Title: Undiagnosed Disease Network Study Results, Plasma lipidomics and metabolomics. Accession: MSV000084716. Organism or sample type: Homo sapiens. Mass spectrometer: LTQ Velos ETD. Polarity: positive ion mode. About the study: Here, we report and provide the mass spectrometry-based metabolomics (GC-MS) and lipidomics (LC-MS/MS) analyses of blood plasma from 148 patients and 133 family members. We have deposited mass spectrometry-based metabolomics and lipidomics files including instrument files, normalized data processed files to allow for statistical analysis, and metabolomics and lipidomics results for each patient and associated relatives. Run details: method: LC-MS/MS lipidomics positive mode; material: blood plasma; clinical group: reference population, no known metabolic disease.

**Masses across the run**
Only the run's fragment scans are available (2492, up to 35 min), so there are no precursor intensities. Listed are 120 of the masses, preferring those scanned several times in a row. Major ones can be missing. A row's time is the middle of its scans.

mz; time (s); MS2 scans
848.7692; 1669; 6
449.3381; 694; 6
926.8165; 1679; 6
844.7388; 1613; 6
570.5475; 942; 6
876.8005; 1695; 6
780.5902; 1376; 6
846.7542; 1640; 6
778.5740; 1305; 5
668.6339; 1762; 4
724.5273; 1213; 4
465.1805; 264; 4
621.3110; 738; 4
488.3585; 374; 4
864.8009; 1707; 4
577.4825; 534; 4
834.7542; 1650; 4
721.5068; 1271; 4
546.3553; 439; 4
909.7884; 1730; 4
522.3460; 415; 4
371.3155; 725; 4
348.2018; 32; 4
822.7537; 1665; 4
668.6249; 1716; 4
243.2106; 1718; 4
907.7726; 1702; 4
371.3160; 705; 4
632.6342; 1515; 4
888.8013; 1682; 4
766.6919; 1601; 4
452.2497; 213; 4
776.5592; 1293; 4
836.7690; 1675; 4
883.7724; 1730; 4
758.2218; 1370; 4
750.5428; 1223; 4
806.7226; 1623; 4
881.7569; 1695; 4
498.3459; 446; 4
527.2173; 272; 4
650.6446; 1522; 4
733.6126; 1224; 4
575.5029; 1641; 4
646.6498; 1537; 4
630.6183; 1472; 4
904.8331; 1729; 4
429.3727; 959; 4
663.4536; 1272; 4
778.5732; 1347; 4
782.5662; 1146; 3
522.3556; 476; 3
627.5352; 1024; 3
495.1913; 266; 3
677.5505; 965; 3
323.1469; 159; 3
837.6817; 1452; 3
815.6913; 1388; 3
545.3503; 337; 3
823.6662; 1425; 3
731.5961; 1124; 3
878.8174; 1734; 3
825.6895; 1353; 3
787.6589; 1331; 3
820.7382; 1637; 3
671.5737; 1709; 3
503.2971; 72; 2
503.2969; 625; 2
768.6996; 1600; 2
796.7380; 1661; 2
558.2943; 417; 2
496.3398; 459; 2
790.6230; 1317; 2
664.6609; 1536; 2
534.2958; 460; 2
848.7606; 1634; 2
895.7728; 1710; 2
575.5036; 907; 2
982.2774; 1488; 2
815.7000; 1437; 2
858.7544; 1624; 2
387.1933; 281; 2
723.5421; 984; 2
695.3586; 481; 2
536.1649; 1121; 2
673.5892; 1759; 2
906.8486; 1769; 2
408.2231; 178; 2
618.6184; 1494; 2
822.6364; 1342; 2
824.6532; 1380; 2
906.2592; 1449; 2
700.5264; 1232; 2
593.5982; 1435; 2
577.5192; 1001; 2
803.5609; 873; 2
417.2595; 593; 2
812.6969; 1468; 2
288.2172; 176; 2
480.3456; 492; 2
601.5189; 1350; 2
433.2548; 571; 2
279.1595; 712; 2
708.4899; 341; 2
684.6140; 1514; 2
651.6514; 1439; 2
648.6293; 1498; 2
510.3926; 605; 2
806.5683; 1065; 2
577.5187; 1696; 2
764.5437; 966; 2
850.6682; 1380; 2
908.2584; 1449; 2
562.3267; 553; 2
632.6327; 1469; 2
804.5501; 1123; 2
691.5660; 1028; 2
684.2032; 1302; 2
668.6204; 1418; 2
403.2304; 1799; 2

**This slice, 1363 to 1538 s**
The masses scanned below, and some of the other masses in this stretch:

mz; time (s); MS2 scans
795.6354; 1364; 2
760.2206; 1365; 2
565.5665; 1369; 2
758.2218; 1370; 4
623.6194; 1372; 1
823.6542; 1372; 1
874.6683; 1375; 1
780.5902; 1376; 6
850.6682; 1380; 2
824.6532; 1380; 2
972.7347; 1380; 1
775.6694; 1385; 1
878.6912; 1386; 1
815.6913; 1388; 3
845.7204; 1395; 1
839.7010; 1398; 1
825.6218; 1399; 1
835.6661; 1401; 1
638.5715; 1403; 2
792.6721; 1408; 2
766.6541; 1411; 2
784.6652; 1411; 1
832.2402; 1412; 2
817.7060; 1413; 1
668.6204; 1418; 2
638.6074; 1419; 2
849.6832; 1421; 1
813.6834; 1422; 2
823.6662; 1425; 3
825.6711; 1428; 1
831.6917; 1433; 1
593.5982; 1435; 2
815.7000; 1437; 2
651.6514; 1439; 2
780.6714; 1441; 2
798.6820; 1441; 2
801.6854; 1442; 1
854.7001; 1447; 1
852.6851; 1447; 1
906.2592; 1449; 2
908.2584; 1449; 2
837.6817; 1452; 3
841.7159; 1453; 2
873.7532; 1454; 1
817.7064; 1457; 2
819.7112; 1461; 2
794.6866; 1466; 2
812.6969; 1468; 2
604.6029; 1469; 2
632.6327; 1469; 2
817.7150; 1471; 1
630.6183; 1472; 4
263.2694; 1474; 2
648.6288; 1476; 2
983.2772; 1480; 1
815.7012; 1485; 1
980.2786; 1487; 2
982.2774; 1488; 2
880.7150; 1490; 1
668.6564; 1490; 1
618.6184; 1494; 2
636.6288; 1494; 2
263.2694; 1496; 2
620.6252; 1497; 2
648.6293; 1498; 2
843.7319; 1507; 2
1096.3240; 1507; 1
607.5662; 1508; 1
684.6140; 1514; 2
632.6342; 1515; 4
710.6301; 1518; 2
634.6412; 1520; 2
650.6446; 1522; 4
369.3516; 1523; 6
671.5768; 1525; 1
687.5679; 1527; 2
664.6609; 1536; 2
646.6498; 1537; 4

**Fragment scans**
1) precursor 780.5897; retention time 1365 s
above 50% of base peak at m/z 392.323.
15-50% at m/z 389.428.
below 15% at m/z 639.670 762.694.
Composition C45H83NO7P+; not identified further. A better scan would help confirm this.

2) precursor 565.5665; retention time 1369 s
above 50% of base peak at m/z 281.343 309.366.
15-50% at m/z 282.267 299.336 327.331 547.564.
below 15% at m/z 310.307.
Composition C36H73N2O2+; not identified further. A better scan would help confirm this. Some main peaks are unassigned, so the spectrum may be mixed.

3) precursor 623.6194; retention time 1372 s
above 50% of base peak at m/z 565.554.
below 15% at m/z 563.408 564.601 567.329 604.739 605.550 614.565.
Reads as inorganic or metal-containing ion. A better scan would help confirm this.

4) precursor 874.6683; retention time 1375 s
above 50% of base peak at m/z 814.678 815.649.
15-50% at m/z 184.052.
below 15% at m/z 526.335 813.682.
Tentative composition C52H93NO7P+. A better scan would help confirm this.

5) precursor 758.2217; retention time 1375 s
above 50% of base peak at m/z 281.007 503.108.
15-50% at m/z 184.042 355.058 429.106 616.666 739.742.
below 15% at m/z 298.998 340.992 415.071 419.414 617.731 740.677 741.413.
Reads as siloxane background ion. A better scan would help confirm this.

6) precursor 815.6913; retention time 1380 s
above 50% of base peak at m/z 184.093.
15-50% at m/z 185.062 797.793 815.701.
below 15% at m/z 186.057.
Tentative composition C47H94N2O6P+. The selected precursor is its M+2 isotope peak.

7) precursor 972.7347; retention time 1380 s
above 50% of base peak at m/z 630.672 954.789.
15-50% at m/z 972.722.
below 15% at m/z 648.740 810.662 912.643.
Tentative composition C54H102NO13+. A better scan would help confirm this.

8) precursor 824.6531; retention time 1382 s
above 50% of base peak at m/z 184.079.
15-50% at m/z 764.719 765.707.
Composition C48H91NO7P+; not identified further. A better scan would help confirm this. Some main peaks are unassigned, so the spectrum may be mixed.

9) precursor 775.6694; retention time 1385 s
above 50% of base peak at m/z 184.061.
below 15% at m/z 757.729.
Tentative composition C44H92N2O6P+.

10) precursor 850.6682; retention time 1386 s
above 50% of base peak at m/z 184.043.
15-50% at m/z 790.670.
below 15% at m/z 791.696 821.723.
Tentative composition C50H93NO7P+. A better scan would help confirm this.

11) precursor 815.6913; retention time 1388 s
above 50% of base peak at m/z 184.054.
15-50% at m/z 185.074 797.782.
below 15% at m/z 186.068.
Tentative composition C47H94N2O6P+. The selected precursor is its M+2 isotope peak.

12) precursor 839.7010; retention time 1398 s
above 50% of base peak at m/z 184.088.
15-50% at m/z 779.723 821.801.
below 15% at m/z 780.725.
Likely the lipid SM 44:3;O2 (C49H95N2O6P, [M+H]+). A better scan would help confirm this.
Fragment ions: m/z 184.088 C13H12O+•

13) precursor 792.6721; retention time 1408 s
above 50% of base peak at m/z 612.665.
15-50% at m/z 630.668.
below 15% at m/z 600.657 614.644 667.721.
Composition C48H90NO7+; not identified further. A better scan would help confirm this.

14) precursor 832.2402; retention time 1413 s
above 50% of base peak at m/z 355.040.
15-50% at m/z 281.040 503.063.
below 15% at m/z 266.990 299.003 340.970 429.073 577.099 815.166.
Reads as siloxane background ion. A better scan would help confirm this.

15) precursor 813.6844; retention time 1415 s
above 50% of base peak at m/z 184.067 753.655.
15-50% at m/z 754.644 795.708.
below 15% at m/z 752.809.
Tentative composition C47H94N2O6P+. A better scan would help confirm this.

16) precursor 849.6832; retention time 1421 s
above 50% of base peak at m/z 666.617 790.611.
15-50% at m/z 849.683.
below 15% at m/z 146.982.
[M+Na]+ of SM 43:2;O2, C48H95N2O6P.
Fragment ions: m/z 146.982 C2H5NaO4P+; m/z 790.611 C45H86NNaO6P+; m/z 849.683 precursor

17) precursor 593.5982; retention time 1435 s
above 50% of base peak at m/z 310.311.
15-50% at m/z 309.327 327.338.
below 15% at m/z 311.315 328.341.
[M+H]+ of C38H76N2O2; probably CCCCCCCCCCCCCCCCCC(=O)NCCNC(=O)CCCCCCCCCCCCCCCCC or a near isomer.
Fragment ions: m/z 309.327 C20H41N2+; m/z 310.311 C20H40NO+; m/z 327.338 C20H43N2O+

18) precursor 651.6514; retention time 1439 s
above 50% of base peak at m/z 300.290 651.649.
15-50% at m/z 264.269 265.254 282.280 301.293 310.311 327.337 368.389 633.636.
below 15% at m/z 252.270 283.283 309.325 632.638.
Reads as inorganic or metal-containing ion. A better scan would help confirm this.

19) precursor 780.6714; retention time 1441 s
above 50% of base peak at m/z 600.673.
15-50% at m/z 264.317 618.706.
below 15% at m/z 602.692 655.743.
Composition C47H90NO7+; not identified further. A better scan would help confirm this.

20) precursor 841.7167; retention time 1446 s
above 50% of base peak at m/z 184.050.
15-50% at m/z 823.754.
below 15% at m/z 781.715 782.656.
Likely the lipid SM 44:2;O2 (C49H97N2O6P, [M+H]+). A better scan would help confirm this.

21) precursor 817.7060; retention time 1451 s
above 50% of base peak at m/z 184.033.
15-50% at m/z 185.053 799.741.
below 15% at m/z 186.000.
Tentative composition C47H96N2O6P+. The selected precursor is its M+2 isotope peak.

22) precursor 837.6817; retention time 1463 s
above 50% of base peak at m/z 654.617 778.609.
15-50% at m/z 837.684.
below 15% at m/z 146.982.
Likely the lipid SM 42:1;O2 (C47H95N2O6P, [M+Na]+).
Fragment ions: m/z 146.982 C2H5NaO4P+; m/z 778.609 C44H86NNaO6P+; m/z 837.684 precursor

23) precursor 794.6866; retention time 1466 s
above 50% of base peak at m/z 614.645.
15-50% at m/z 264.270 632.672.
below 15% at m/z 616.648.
Composition C48H92NO7+; not identified further. A better scan would help confirm this.

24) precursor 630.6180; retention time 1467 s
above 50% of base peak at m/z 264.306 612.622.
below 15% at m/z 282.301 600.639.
Composition C42H80NO2+; not identified further. A better scan would help confirm this. Some main peaks are unassigned, so the spectrum may be mixed.

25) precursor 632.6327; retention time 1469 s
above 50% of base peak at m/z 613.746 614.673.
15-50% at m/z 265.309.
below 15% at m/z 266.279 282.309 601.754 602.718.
Reads as inorganic or metal-containing ion.

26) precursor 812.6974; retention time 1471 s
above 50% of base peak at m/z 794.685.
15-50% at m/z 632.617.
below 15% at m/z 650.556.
C48H94NO8+; most likely C48H93NO8 as [M+H]+. No structure assigned. A better scan would help confirm this.
Fragment ions: m/z 650.556 C36H76NO8+; m/z 794.685 C48H92NO7+

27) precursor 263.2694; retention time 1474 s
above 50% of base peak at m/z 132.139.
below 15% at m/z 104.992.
Tentative composition C14H35N2O2+.
Fragment ions: m/z 132.139 C7H18NO+

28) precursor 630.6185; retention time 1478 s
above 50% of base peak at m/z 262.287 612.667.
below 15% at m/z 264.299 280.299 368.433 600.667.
Composition C42H80NO2+; not identified further. A better scan would help confirm this. Some main peaks are unassigned, so the spectrum may be mixed.

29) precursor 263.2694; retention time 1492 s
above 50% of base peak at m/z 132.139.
Tentative composition C14H35N2O2+.
Fragment ions: m/z 132.139 C7H18NO+

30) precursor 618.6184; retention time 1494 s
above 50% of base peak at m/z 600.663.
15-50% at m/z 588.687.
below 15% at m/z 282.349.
Reads as inorganic or metal-containing ion.

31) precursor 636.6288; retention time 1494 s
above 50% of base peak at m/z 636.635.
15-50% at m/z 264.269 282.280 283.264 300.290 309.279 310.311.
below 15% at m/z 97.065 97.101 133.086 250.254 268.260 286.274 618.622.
The fragments point to ceramide: Cer 18:1;O2/23:0, C41H81NO3, [M+H]+. Double-bond positions are not determined.
Fragment ions: m/z 97.065 C6H9O+; m/z 97.101 C7H13+; m/z 250.254 C17H32N+; m/z 264.269 C18H34N+; m/z 282.280 C18H36NO+; m/z 283.264 C18H35O2+; m/z 286.274 C17H36NO2+; m/z 300.290 C18H38NO2+; m/z 309.279 C20H37O2+; m/z 310.311 C20H40NO+; m/z 618.622 C41H80NO2+; m/z 636.635 precursor

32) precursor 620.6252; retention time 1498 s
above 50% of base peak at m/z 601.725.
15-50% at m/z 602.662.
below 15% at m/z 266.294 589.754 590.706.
Composition C41H80NO2+; not identified further. The selected precursor is its M+2 isotope peak.

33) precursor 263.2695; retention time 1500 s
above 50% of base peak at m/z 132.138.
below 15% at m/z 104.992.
Tentative composition C14H35N2O2+.
Fragment ions: m/z 132.138 C7H18NO+

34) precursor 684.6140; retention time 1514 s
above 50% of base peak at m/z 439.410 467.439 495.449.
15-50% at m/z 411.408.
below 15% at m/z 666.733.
Tentative composition C41H82NO6+. Some main peaks are unassigned, so the spectrum may be mixed.

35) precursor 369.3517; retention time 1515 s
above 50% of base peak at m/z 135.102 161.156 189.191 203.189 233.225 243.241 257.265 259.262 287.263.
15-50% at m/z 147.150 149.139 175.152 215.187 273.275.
Tentative composition C27H45+. A better scan would help confirm this. Some main peaks are unassigned, so the spectrum may be mixed.

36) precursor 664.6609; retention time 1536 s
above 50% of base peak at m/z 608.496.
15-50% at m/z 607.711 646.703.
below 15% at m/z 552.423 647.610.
Tentative composition C43H86NO3+. A better scan would help confirm this. Some main peaks are unassigned, so the spectrum may be mixed.

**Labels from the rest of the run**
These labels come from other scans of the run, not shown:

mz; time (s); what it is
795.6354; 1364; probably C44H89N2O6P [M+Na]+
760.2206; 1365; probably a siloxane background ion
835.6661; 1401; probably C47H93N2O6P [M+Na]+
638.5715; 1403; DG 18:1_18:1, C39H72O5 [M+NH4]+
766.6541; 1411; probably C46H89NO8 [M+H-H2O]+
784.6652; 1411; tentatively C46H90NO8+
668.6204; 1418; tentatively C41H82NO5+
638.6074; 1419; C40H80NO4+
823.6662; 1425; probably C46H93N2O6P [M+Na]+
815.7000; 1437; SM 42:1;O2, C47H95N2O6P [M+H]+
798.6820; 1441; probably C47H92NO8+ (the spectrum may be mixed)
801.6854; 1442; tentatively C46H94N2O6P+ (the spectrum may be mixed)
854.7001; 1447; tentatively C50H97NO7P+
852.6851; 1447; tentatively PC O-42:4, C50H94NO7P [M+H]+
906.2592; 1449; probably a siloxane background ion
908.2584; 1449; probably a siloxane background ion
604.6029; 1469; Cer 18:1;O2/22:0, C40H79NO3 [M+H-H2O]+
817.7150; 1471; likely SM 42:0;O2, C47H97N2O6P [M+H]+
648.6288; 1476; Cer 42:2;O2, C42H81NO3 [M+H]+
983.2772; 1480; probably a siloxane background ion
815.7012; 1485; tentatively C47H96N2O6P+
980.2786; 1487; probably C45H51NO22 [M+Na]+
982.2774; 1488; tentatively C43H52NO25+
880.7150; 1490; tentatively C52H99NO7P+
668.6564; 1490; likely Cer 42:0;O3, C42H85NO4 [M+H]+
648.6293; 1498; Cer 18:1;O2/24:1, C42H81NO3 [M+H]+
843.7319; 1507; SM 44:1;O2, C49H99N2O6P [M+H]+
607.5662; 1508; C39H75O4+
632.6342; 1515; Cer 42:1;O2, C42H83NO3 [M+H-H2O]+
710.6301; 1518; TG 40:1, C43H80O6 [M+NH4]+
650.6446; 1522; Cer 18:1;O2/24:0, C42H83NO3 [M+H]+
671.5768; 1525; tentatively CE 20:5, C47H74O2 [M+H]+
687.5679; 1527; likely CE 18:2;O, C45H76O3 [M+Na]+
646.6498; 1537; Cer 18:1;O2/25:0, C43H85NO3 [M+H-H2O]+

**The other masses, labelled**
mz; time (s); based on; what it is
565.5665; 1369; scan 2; probably C36H73N2O2+ (the spectrum may be mixed)
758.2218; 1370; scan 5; probably a siloxane background ion
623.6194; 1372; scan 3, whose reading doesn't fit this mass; unknown
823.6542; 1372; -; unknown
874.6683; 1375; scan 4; tentatively C52H93NO7P+
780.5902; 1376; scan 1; probably C45H83NO7P+
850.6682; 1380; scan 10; tentatively C50H93NO7P+
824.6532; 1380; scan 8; probably C48H91NO7P+ (the spectrum may be mixed)
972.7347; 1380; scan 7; tentatively C54H102NO13+
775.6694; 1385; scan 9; tentatively C44H92N2O6P+
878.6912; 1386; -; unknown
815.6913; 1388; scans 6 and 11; perhaps an isotope peak of C47H94N2O6P+
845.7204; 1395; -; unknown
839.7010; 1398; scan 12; likely SM 44:3;O2, C49H95N2O6P [M+H]+
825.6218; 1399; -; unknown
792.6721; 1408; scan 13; probably C48H90NO7+
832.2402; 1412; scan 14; probably a siloxane background ion
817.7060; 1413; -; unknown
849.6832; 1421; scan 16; SM 43:2;O2, C48H95N2O6P [M+Na]+
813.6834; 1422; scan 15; tentatively C47H94N2O6P+
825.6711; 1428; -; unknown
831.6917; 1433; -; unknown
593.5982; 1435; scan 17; likely CCCCCCCCCCCCCCCCCC(=O)NCCNC(=O)CCCCCCCCCCCCCCCCC or an isomer, C38H76N2O2 [M+H]+, usually a lab contaminant
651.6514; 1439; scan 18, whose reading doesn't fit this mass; unknown
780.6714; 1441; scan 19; probably C47H90NO7+
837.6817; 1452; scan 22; likely SM 42:1;O2, C47H95N2O6P [M+Na]+
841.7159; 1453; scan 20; likely SM 44:2;O2, C49H97N2O6P [M+H]+
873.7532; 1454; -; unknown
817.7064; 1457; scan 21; perhaps an isotope peak of C47H96N2O6P+
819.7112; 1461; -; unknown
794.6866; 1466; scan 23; probably C48H92NO7+
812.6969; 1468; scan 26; probably C48H93NO8 [M+H]+
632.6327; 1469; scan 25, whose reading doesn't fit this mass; unknown
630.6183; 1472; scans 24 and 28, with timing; probably [M+H-H2O]+ of the molecule that gives 648.6288 (Cer 42:2;O2)
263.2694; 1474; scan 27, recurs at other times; tentatively C14H35N2O2+ (perhaps background, or a peak's tail)
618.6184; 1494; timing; probably [M+H-H2O]+ of the molecule that gives 636.6288 (Cer 18:1;O2/23:0)
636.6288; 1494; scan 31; Cer 18:1;O2/23:0, C41H81NO3 [M+H]+
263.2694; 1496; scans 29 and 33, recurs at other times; tentatively C14H35N2O2+ (perhaps background, or a peak's tail)
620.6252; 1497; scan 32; perhaps an isotope peak of C41H80NO2+
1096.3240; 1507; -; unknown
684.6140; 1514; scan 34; tentatively C41H82NO6+ (the spectrum may be mixed)
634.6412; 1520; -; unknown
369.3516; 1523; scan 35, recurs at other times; tentatively C27H45+ (the spectrum may be mixed) (perhaps background, or a peak's tail)
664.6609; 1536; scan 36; tentatively C43H86NO3+ (the spectrum may be mixed)

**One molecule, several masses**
- At 1476 s, 2 masses probably come from one molecule, Cer 42:2;O2 (C42H81NO3): 648.6288 [M+H]+ and 630.6183 [M+H-H2O]+.
- At 1494 s, 2 masses probably come from one molecule, Cer 18:1;O2/23:0 (C41H81NO3): 636.6288 [M+H]+ and 618.6184 [M+H-H2O]+.